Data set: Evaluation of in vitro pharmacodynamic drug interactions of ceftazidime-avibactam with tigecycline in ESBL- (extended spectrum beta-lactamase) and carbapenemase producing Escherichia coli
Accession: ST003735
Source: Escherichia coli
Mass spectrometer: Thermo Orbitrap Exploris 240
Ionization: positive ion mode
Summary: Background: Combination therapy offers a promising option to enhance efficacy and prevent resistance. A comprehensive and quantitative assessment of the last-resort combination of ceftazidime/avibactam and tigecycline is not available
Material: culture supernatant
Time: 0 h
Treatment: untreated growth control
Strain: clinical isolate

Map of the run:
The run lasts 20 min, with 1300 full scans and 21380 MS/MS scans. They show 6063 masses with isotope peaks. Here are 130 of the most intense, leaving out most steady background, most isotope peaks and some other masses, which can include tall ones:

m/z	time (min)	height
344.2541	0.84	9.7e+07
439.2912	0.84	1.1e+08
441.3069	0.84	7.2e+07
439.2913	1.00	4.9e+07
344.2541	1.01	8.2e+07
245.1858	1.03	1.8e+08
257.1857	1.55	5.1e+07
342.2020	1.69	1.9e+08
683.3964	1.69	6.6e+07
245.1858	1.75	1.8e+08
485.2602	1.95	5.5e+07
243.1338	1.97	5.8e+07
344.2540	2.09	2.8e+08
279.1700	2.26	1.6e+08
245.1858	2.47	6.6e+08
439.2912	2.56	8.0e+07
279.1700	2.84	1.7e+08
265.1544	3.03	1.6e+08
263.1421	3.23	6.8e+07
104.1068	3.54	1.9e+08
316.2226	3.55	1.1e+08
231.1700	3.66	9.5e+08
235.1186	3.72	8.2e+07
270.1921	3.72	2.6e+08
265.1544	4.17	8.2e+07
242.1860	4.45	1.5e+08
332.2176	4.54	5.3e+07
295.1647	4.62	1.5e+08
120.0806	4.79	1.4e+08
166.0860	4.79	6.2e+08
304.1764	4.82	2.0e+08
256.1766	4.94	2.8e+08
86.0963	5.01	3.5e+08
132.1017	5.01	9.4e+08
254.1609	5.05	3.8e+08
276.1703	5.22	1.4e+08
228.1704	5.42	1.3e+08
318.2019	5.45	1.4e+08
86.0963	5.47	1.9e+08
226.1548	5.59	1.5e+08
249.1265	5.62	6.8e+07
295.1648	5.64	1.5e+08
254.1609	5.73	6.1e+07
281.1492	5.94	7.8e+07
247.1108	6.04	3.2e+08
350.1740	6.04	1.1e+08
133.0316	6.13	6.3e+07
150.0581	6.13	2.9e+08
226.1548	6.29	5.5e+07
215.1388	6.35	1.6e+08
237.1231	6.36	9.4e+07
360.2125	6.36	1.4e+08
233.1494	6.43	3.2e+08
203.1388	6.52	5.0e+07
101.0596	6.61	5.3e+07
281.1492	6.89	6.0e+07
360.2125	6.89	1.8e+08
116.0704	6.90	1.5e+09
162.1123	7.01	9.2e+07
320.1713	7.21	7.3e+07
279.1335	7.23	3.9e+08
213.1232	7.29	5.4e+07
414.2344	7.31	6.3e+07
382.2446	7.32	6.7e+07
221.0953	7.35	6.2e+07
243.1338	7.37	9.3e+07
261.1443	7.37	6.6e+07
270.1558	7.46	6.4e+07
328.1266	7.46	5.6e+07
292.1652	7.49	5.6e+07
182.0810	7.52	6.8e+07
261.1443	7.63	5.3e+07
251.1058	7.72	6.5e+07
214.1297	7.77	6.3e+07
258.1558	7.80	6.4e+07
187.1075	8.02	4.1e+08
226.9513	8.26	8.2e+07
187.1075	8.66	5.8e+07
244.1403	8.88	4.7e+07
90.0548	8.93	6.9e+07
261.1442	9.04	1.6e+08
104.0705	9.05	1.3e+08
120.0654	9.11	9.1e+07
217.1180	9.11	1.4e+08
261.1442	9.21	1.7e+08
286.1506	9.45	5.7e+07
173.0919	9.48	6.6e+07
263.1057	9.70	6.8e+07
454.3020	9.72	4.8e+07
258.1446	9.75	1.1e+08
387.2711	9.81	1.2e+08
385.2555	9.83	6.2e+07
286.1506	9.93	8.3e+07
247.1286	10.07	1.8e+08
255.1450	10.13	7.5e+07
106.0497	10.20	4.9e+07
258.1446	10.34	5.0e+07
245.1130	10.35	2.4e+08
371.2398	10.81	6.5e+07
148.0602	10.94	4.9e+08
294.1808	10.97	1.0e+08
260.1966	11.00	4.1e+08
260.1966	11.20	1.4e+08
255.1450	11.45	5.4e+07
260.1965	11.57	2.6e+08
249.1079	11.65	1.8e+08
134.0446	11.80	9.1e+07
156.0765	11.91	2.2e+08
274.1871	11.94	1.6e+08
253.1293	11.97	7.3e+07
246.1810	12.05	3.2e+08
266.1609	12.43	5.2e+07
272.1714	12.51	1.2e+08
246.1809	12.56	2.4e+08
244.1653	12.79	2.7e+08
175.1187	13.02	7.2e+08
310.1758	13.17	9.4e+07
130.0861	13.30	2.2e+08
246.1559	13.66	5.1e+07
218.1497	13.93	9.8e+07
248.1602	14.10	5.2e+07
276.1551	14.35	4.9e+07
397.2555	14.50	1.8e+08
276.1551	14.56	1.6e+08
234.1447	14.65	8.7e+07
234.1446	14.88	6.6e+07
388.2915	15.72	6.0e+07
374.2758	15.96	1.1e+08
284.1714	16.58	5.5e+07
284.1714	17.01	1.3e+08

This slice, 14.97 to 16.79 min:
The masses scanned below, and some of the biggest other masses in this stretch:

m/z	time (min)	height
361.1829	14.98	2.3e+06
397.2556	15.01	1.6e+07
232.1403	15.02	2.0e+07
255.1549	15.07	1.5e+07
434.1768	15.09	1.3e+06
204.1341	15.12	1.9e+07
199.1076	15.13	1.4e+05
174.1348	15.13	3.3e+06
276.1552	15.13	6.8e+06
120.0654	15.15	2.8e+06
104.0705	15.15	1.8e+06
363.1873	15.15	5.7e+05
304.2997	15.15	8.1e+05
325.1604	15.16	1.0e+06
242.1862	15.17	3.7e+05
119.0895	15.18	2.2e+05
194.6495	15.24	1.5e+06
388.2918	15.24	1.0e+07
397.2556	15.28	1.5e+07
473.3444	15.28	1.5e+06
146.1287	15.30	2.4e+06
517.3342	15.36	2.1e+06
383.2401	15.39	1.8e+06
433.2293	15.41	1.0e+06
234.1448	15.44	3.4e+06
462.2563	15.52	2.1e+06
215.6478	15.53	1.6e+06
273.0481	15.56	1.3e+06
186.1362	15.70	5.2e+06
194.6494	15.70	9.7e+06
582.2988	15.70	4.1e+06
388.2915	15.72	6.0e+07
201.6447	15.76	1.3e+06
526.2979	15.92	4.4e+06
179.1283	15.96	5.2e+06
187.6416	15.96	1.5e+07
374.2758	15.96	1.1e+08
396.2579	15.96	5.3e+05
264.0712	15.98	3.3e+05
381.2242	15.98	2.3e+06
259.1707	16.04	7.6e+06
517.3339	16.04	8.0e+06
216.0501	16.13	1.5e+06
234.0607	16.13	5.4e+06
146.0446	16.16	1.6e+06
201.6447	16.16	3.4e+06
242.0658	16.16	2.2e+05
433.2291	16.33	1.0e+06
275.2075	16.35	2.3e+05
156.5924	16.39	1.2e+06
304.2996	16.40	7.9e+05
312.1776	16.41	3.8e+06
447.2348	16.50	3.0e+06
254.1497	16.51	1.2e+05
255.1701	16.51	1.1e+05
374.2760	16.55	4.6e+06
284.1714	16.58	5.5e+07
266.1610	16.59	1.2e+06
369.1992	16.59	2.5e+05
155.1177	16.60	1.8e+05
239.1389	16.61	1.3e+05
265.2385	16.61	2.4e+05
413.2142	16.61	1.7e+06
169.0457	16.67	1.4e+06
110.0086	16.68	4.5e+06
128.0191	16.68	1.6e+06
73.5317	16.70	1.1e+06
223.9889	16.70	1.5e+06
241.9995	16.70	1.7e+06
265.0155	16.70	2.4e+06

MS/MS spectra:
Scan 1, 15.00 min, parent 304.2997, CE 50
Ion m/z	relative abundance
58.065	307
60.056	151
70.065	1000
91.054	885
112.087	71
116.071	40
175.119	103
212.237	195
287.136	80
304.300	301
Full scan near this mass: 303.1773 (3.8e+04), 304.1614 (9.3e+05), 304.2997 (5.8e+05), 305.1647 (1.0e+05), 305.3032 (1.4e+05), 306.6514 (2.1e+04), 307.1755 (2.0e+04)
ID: Tentatively Benzododecinium, CCCCCCCCCCCC[N+](C)(C)Cc1ccccc1 or a related isomer (C21H38N, [M]+). This spectrum alone may not be enough to confirm it. Confidence 0.50. The spectrum may be mixed.
Assigned peaks:
  58.065 C3H8N+
  70.065 C4H8N+
  91.054 C7H7+
  212.237 C14H30N+
  304.300 C21H38N+ precursor

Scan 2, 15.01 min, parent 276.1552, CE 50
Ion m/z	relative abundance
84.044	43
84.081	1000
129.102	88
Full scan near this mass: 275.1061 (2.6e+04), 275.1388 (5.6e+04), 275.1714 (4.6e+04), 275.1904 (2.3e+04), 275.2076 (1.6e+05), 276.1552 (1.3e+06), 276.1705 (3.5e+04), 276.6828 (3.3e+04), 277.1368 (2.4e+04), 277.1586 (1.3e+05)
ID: Tentatively lysylglutamic acid, NCCCCC(N)C(=O)NC(CCC(=O)O)C(=O)O or a related isomer (C11H21N3O5, [M+H]+). Confidence 0.54.
Assigned peaks:
  84.044 C4H6NO+
  84.081 C5H10N+
  129.102 C6H13N2O+

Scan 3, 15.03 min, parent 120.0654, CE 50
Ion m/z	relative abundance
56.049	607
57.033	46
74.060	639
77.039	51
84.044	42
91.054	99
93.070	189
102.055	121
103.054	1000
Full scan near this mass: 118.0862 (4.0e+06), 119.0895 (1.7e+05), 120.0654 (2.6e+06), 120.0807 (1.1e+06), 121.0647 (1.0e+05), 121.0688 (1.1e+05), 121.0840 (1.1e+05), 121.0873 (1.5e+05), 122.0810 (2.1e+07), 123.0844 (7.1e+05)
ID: The ion is C4H10NO3+. Confidence 1.00.
Assigned peaks:
  56.049 C3H6N+
  57.033 C3H5O+
  74.060 C3H8NO+
  84.044 C4H6NO+
  102.055 C4H8NO2+

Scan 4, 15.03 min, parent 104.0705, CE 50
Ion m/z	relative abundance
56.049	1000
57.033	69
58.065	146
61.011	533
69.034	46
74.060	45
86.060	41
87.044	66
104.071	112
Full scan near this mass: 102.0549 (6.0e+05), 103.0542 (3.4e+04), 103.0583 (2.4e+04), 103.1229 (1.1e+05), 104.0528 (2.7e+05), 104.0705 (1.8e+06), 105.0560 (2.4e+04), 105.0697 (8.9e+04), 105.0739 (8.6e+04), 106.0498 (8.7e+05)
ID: Likely formula C4H9NO2 ([M+H]+, ion C4H10NO2+). Confidence 0.86.
Ranked candidates for C4H9NO2 [M+H]+:
  (3-aminooxetan-3-yl)methanol, NC1(CO)COC1, p=0.11
  other, p=0.89
Assigned peaks:
  56.049 C3H6N+
  57.033 C3H5O+
  58.065 C3H8N+
  69.034 C4H5O+
  74.060 C3H8NO+
  86.060 C4H8NO+
  87.044 C4H7O2+
  104.071 C4H10NO2+ precursor

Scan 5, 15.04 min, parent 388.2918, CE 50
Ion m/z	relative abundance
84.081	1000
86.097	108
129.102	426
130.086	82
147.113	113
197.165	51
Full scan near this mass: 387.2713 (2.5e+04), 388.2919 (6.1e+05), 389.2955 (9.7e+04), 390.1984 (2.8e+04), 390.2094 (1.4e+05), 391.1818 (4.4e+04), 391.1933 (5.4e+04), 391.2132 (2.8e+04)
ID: Likely formula C18H37N5O4 ([M+H]+, ion C18H38N5O4+). Confidence 0.99.
Ranked candidates for C18H37N5O4 [M+H]+:
  lysylleucyllysine, CC(C)CC(NC(=O)C(N)CCCCN)C(=O)NC(CCCCN)C(=O)O, p=0.13
  leucyllysyllysine, CC(C)CC(N)C(=O)NC(CCCCN)C(=O)NC(CCCCN)C(=O)O, p=0.04
  lysylisoleucyllysine, CCC(C)C(NC(=O)C(N)CCCCN)C(=O)NC(CCCCN)C(=O)O, p=0.04
  other, p=0.79
Assigned peaks:
  84.081 C5H10N+
  86.097 C5H12N+
  129.102 C6H13N2O+
  130.086 C6H12NO2+
  147.113 C6H15N2O2+
  197.165 C11H21N2O+

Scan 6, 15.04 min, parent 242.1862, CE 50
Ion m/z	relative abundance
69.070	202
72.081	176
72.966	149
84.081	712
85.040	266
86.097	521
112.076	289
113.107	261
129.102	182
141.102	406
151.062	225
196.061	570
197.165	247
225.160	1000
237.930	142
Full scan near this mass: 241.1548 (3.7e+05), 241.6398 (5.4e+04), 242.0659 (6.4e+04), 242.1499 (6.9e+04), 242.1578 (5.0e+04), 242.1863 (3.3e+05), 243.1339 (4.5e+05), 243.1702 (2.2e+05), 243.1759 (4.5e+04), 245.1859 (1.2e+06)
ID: Likely formula C12H23N3O2 ([M+H]+, ion C12H24N3O2+). Confidence 0.72.
Ranked candidates for C12H23N3O2 [M+H]+:
  3-(4-aminobutyl)-6-(2-methylpropyl)piperazine-2,5-dione, CC(C)CC1NC(=O)C(CCCCN)NC1=O, p=0.34
  3-(4-aminobutyl)-6-[(2S)-butan-2-yl]piperazine-2,5-dione, CCC(C)C1NC(=O)C(CCCCN)NC1=O (in silico), p=0.12
  other, p=0.54
Assigned peaks:
  69.070 C5H9+
  72.081 C4H10N+
  84.081 C5H10N+
  85.040 C3H5N2O+
  86.097 C5H12N+
  112.076 C6H10NO+
  113.107 C6H13N2+
  129.102 C6H13N2O+
  141.102 C7H13N2O+
  197.165 C11H21N2O+
  225.160 C12H21N2O2+

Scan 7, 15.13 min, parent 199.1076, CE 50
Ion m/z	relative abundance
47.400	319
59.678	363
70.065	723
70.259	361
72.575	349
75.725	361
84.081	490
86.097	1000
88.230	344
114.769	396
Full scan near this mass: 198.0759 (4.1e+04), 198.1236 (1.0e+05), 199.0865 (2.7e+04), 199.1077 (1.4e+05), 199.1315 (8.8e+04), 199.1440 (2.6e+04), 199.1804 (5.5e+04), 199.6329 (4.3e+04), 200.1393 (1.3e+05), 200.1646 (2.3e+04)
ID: Likely formula C9H14N2O3 ([M+H]+, ion C9H15N2O3+). Much of the strong signal is not assigned to this ion. The spectrum may be mixed.

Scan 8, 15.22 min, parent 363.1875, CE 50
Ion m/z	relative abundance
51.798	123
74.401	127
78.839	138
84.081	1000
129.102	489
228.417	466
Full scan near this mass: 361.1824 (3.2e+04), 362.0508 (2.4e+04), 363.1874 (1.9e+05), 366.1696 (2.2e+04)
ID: Likely formula C14H26N4O7 ([M+H]+, ion C14H27N4O7+). Confidence 0.96.
Assigned peaks:
  84.081 C5H10N+
  129.102 C6H13N2O+

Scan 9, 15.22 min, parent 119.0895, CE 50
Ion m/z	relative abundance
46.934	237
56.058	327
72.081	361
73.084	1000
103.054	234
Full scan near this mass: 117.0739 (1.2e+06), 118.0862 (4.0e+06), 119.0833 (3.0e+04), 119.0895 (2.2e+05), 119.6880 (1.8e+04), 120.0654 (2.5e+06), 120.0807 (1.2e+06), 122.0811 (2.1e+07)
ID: Neutral losses: CH2O2 to 73.084.

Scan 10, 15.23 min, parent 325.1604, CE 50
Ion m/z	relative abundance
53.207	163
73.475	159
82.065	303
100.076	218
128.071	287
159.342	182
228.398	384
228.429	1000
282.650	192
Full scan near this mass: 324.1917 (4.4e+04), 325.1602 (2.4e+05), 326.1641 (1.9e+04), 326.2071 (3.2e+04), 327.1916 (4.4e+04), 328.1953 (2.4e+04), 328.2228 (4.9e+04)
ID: Likely formula C12H24N2O8 ([M+H]+, ion C12H25N2O8+). Much of the strong signal is not assigned to this ion.

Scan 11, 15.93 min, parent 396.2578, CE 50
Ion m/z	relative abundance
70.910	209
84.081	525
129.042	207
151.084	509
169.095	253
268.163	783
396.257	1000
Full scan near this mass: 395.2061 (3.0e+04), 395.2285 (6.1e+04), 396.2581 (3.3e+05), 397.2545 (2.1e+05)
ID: Likely formula C17H35N5O4 ([M+Na]+, ion C17H35N5NaO4+). Confidence 0.97. Likely class: Polypeptides.
Ranked candidates for C17H35N5O4 [M+Na]+:
  lysylvalyllysine, CC(C)C(NC(=O)C(N)CCCCN)C(=O)NC(CCCCN)C(=O)O, p=0.25
  other, p=0.75
Assigned peaks:
  84.081 C5H10N+
  151.084 C6H12N2NaO+
  169.095 C6H14N2NaO2+
  268.163 C11H23N3NaO3+
  396.257 C17H35N5NaO4+ precursor

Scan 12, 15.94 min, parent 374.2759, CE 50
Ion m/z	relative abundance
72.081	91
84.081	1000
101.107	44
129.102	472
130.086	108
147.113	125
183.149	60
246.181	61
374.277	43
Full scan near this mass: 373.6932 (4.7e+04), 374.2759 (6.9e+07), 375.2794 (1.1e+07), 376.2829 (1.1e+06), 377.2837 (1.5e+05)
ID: Comes out with scan 11, and the two masses fit one molecule, C17H35N5O4, as [M+Na]+ there and [M+H]+ here. Tentatively lysylvalyllysine, CC(C)C(NC(=O)C(N)CCCCN)C(=O)NC(CCCCN)C(=O)O or a related isomer (C17H35N5O4, [M+H]+). Confidence 0.52.
Assigned peaks:
  72.081 C4H10N+
  84.081 C5H10N+
  101.107 C5H13N2+
  129.102 C6H13N2O+
  130.086 C6H12NO2+
  147.113 C6H15N2O2+
  183.149 C10H19N2O+
  246.181 C11H24N3O3+
  374.277 C17H36N5O4+ precursor

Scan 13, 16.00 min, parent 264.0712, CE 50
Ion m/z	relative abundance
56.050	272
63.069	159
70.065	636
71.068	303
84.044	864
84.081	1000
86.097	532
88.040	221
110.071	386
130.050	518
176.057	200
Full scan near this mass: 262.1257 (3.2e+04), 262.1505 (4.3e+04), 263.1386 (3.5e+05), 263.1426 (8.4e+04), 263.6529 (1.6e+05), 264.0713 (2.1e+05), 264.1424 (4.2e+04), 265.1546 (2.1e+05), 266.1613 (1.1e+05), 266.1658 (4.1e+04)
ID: Likely formula C9H13NO8 ([M+H]+, ion C9H14NO8+). Confidence 0.84. Likely class: Carboxylic acids and derivatives.
Assigned peaks:
  56.050 C3H6N+
  70.065 C4H8N+
  84.044 C4H6NO+
  84.081 C5H10N+
  86.097 C5H12N+
  88.040 C3H6NO2+
  130.050 C5H8NO3+

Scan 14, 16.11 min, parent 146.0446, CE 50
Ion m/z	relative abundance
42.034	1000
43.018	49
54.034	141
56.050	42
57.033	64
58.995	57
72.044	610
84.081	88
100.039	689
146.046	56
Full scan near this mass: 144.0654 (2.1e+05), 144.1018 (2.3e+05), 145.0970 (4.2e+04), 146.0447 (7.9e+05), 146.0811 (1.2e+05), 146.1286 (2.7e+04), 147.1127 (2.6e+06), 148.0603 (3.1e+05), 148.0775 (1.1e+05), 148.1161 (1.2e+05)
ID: The ion is C5H8NO4+. Confidence 1.00.
Assigned peaks:
  42.034 C2H4N+
  43.018 C2H3O+
  54.034 C3H4N+
  56.050 C3H6N+
  57.033 C3H5O+
  72.044 C3H6NO+
  100.039 C4H6NO2+
  146.046 C5H8NO4+ precursor

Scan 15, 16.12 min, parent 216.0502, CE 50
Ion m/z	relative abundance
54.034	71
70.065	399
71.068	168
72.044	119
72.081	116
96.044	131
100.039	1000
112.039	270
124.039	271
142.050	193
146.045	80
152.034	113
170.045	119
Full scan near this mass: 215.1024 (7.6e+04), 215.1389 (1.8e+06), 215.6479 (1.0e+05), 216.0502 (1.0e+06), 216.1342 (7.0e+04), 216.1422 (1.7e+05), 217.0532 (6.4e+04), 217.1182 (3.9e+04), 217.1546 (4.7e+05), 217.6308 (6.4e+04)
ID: The ion is C8H10NO6+. Confidence 1.00.
Ranked candidates for C8H9NO6 [M+H]+:
  2-(2,5-dihydroxypyrrol-1-yl)butanedioic acid, O=C(O)CC(C(=O)O)n1c(O)ccc1O, p=0.45
  other, p=0.55
Assigned peaks:
  54.034 C3H4N+
  70.065 C4H8N+
  72.044 C3H6NO+
  96.044 C5H6NO+
  100.039 C4H6NO2+
  112.039 C5H6NO2+
  124.039 C6H6NO2+
  142.050 C6H8NO3+
  146.045 C5H8NO4+
  152.034 C7H6NO3+
  170.045 C7H8NO4+

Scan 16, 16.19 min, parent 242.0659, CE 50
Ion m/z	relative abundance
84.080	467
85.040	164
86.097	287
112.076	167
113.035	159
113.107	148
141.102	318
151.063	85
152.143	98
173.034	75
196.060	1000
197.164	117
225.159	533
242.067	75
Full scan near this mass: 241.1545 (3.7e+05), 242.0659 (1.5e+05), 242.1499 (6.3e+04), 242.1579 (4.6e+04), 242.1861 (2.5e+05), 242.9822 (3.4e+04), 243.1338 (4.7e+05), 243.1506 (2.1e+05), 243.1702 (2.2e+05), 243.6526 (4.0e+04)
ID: Likely formula C10H11NO6 ([M+H]+, ion C10H12NO6+). The spectrum may be mixed.

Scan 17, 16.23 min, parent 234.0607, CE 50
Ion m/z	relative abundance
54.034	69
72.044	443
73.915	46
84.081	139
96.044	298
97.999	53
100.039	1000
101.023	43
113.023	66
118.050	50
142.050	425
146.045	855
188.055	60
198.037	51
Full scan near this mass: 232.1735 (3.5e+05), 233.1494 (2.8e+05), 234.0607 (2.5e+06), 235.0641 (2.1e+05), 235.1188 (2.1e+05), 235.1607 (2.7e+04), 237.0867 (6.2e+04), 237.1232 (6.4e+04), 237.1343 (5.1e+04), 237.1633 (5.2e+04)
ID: Likely formula C8H11NO7 ([M+H]+, ion C8H12NO7+). Confidence 0.98.
Assigned peaks:
  54.034 C3H4N+
  72.044 C3H6NO+
  84.081 C5H10N+
  96.044 C5H6NO+
  100.039 C4H6NO2+
  101.023 C4H5O3+
  113.023 C5H5O3+
  118.050 C4H8NO3+
  142.050 C6H8NO3+
  146.045 C5H8NO4+
  188.055 C7H10NO5+

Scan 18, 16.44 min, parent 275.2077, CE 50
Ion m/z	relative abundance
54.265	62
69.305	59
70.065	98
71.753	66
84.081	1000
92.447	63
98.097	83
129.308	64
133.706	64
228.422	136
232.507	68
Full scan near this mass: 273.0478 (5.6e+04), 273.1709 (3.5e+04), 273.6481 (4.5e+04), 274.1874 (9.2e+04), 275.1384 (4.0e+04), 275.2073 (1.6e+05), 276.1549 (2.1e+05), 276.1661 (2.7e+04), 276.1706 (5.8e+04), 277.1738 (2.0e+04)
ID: Likely formula C12H26N4O3 ([M+H]+, ion C12H27N4O3+). Confidence 0.80. Likely class: Carboxylic acids and derivatives.
Assigned peaks:
  70.065 C4H8N+
  84.081 C5H10N+
  98.097 C6H12N+

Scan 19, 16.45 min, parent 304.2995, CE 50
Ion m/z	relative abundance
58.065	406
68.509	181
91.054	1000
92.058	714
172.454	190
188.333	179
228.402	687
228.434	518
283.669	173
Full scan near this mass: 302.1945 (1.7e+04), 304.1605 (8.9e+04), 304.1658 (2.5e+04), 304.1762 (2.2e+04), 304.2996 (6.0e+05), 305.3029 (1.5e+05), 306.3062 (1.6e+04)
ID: The ion is C21H38N+. Much of the strong signal is not assigned to this ion.

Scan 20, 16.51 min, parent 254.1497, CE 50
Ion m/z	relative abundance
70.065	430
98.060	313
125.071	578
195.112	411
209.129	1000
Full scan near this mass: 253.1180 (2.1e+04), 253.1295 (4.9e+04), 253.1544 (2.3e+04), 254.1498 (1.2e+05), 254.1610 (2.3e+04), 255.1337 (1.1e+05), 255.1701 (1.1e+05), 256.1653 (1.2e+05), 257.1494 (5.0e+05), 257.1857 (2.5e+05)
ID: Ion formula probably C12H20N3O3+. Confidence 0.70.
Assigned peaks:
  70.065 C4H8N+
  98.060 C5H8NO+
  125.071 C6H9N2O+
  195.112 C10H15N2O2+
  209.129 C11H17N2O2+

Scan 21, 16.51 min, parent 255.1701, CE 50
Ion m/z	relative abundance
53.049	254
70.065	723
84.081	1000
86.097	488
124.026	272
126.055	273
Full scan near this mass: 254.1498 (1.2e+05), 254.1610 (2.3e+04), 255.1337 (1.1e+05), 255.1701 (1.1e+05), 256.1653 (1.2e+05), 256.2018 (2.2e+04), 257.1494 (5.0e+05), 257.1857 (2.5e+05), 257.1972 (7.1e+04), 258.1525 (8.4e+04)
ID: Ion formula probably C13H23N2O3+. Confidence 0.57. The spectrum may be mixed.
Assigned peaks:
  70.065 C4H8N+
  84.081 C5H10N+
  86.097 C5H12N+
  124.026 C5H4N2O2+•
  126.055 C6H8NO2+

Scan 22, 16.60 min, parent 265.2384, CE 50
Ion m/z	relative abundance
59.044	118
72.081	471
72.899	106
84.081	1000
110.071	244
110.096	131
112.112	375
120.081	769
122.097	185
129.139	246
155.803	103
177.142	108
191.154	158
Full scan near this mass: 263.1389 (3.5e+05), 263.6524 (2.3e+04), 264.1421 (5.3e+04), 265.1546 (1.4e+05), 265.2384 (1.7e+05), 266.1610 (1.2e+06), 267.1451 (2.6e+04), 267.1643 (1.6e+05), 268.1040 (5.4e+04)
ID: Likely formula C15H28N4 ([M+H]+, ion C15H29N4+). Confidence 0.92.
Ranked candidates for C15H28N4 [M+H]+:
  NCCCNCCCCNCCCc1cccnc1 (in silico), p=0.19
  NCCCNCCCCNCc1ccc(CN)cc1, p=0.03
  other, p=0.78
Assigned peaks:
  72.081 C4H10N+
  84.081 C5H10N+
  110.071 C5H8N3+
  110.096 C7H12N+
  112.112 C7H14N+
  120.081 C8H10N+
  122.097 C8H12N+
  129.139 C7H17N2+
  191.154 C12H19N2+

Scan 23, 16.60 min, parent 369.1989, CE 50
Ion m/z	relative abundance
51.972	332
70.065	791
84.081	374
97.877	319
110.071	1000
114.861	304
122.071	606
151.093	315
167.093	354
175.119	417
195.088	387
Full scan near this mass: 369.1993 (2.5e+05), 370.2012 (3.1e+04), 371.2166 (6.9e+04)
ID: The ion is C14H25N8O4+. Confidence 0.98.
Assigned peaks:
  70.065 C4H8N+
  84.081 C5H10N+
  110.071 C5H8N3+
  122.071 C6H8N3+
  167.093 C7H11N4O+
  175.119 C6H15N4O2+
  195.088 C8H11N4O2+

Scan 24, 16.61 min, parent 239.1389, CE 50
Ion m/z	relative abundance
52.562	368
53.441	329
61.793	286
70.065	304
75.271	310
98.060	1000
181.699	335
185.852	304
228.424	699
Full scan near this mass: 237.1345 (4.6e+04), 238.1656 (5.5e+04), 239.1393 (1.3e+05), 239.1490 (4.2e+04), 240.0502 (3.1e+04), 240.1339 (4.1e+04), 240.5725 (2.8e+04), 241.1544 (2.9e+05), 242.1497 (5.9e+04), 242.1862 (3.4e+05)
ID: Likely formula C12H18N2O3 ([M+H]+, ion C12H19N2O3+). Much of the strong signal is not assigned to this ion.

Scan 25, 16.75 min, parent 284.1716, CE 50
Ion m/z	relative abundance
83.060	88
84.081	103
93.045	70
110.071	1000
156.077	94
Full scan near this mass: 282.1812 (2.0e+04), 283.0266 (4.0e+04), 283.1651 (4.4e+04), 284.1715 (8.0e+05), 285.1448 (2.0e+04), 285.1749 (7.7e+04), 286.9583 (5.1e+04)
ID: Tentatively Histidinyl-Lysine, NCCCCC(NC(=O)C(N)Cc1c[nH]cn1)C(=O)O or a related isomer (C12H21N5O3, [M+H]+). Confidence 0.51.
Ranked candidates for C12H21N5O3 [M+H]+:
  Histidinyl-Lysine, NCCCCC(NC(=O)C(N)Cc1c[nH]cn1)C(=O)O, p=0.33
  lysylhistidine, NCCCCC(N)C(=O)NC(Cc1cnc[nH]1)C(=O)O, p=0.14
  other, p=0.53
Assigned peaks:
  83.060 C4H7N2+
  84.081 C5H10N+
  93.045 C5H5N2+
  110.071 C5H8N3+
  156.077 C6H10N3O2+

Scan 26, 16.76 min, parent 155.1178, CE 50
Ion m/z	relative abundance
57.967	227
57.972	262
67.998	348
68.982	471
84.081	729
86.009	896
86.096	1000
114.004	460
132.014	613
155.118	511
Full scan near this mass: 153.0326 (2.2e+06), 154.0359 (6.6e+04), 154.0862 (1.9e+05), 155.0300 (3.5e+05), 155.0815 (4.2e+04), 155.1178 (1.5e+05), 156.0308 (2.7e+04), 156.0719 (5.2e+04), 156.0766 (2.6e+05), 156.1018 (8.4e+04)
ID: The ion is C8H15N2O+. Much of the strong signal is not assigned to this ion. The spectrum may be mixed.

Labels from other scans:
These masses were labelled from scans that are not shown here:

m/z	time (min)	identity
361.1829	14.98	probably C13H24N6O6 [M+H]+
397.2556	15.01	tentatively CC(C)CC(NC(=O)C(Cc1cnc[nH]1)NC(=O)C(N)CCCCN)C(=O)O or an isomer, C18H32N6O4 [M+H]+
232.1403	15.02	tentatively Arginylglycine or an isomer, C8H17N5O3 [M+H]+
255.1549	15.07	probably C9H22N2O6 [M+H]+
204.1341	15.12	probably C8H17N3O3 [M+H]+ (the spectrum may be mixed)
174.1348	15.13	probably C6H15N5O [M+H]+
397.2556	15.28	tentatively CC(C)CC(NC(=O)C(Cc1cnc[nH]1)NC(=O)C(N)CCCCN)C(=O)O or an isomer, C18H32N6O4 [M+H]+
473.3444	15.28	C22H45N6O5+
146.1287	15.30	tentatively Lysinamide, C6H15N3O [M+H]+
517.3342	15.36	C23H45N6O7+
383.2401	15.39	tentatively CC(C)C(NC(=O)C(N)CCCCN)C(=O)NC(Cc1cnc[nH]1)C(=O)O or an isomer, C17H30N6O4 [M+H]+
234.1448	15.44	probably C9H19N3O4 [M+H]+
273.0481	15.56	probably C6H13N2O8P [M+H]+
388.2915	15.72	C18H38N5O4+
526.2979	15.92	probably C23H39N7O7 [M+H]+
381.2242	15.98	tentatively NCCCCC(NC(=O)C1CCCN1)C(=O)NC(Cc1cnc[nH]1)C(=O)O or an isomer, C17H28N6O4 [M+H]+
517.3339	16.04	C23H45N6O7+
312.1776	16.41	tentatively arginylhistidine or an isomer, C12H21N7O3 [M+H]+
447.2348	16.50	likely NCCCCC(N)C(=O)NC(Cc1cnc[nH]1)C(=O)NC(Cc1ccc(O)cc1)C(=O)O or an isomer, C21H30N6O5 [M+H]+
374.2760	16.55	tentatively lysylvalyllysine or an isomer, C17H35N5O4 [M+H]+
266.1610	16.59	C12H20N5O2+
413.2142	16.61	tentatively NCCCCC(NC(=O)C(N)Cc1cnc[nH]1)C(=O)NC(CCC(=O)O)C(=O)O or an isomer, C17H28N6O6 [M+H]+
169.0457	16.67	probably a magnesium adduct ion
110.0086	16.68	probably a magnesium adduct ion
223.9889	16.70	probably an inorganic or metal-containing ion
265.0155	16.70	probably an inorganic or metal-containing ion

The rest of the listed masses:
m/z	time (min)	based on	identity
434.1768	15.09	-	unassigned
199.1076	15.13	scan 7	probably C9H14N2O3 [M+H]+ (the spectrum may be mixed)
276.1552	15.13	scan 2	tentatively lysylglutamic acid or an isomer, C11H21N3O5 [M+H]+
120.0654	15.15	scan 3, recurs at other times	C4H10NO3+ (perhaps background, or a peak's tail)
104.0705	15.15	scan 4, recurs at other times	probably C4H9NO2 [M+H]+ (perhaps background, or a peak's tail)
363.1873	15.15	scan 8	probably C14H26N4O7 [M+H]+
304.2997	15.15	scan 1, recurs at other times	tentatively Benzododecinium or an isomer, C21H38N [M]+ (the spectrum may be mixed), usually a lab contaminant (perhaps background, or a peak's tail)
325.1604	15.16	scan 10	probably C12H24N2O8 [M+H]+ (the spectrum may be mixed)
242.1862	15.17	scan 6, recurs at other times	probably C12H23N3O2 [M+H]+ (perhaps background, or a peak's tail)
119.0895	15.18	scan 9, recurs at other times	unassigned (perhaps background, or a peak's tail)
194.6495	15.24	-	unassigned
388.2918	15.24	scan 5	probably C18H37N5O4 [M+H]+
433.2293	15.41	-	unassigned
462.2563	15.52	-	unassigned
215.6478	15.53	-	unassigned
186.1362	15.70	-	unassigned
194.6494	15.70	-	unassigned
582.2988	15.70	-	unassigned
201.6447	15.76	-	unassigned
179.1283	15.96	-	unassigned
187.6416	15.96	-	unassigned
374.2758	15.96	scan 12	tentatively lysylvalyllysine or an isomer, C17H35N5O4 [M+H]+
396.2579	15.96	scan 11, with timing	probably [M+Na]+ of the molecule that gives 374.2758 (tentatively lysylvalyllysine or an isomer)
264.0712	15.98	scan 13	probably C9H13NO8 [M+H]+
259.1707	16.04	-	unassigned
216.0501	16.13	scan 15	C8H10NO6+
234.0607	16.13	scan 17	probably C8H11NO7 [M+H]+
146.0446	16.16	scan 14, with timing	C5H8NO4+, probably an in-source fragment of the molecule that gives 234.0607 (C8H11NO7)
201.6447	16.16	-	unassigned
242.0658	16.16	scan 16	probably C10H11NO6 [M+H]+ (the spectrum may be mixed)
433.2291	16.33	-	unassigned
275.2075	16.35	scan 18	probably C12H26N4O3 [M+H]+
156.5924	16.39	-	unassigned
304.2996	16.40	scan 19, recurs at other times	probably C21H38N+ (the spectrum may be mixed) (perhaps background, or a peak's tail)
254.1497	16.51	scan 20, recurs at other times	tentatively C12H20N3O3+ (perhaps background, or a peak's tail)
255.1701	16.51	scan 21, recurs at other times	tentatively C13H23N2O3+ (the spectrum may be mixed) (perhaps background, or a peak's tail)
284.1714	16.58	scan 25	tentatively Histidinyl-Lysine or an isomer, C12H21N5O3 [M+H]+
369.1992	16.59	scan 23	C14H25N8O4+
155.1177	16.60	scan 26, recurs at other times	probably C8H15N2O+ (the spectrum may be mixed) (perhaps background, or a peak's tail)
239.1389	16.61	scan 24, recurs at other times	probably C12H18N2O3 [M+H]+ (the spectrum may be mixed) (perhaps background, or a peak's tail)
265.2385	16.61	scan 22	probably C15H28N4 [M+H]+
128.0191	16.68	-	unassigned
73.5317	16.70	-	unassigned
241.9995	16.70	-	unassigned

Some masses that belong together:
- At 15.96 min, 2 masses probably come from one molecule, tentatively lysylvalyllysine or an isomer (C17H35N5O4): 374.2758 [M+H]+ and 396.2579 [M+Na]+.
- At 16.13 min, 2 masses probably come from one molecule, C8H11NO7: 234.0607 [M+H]+ and 146.0446 fragment.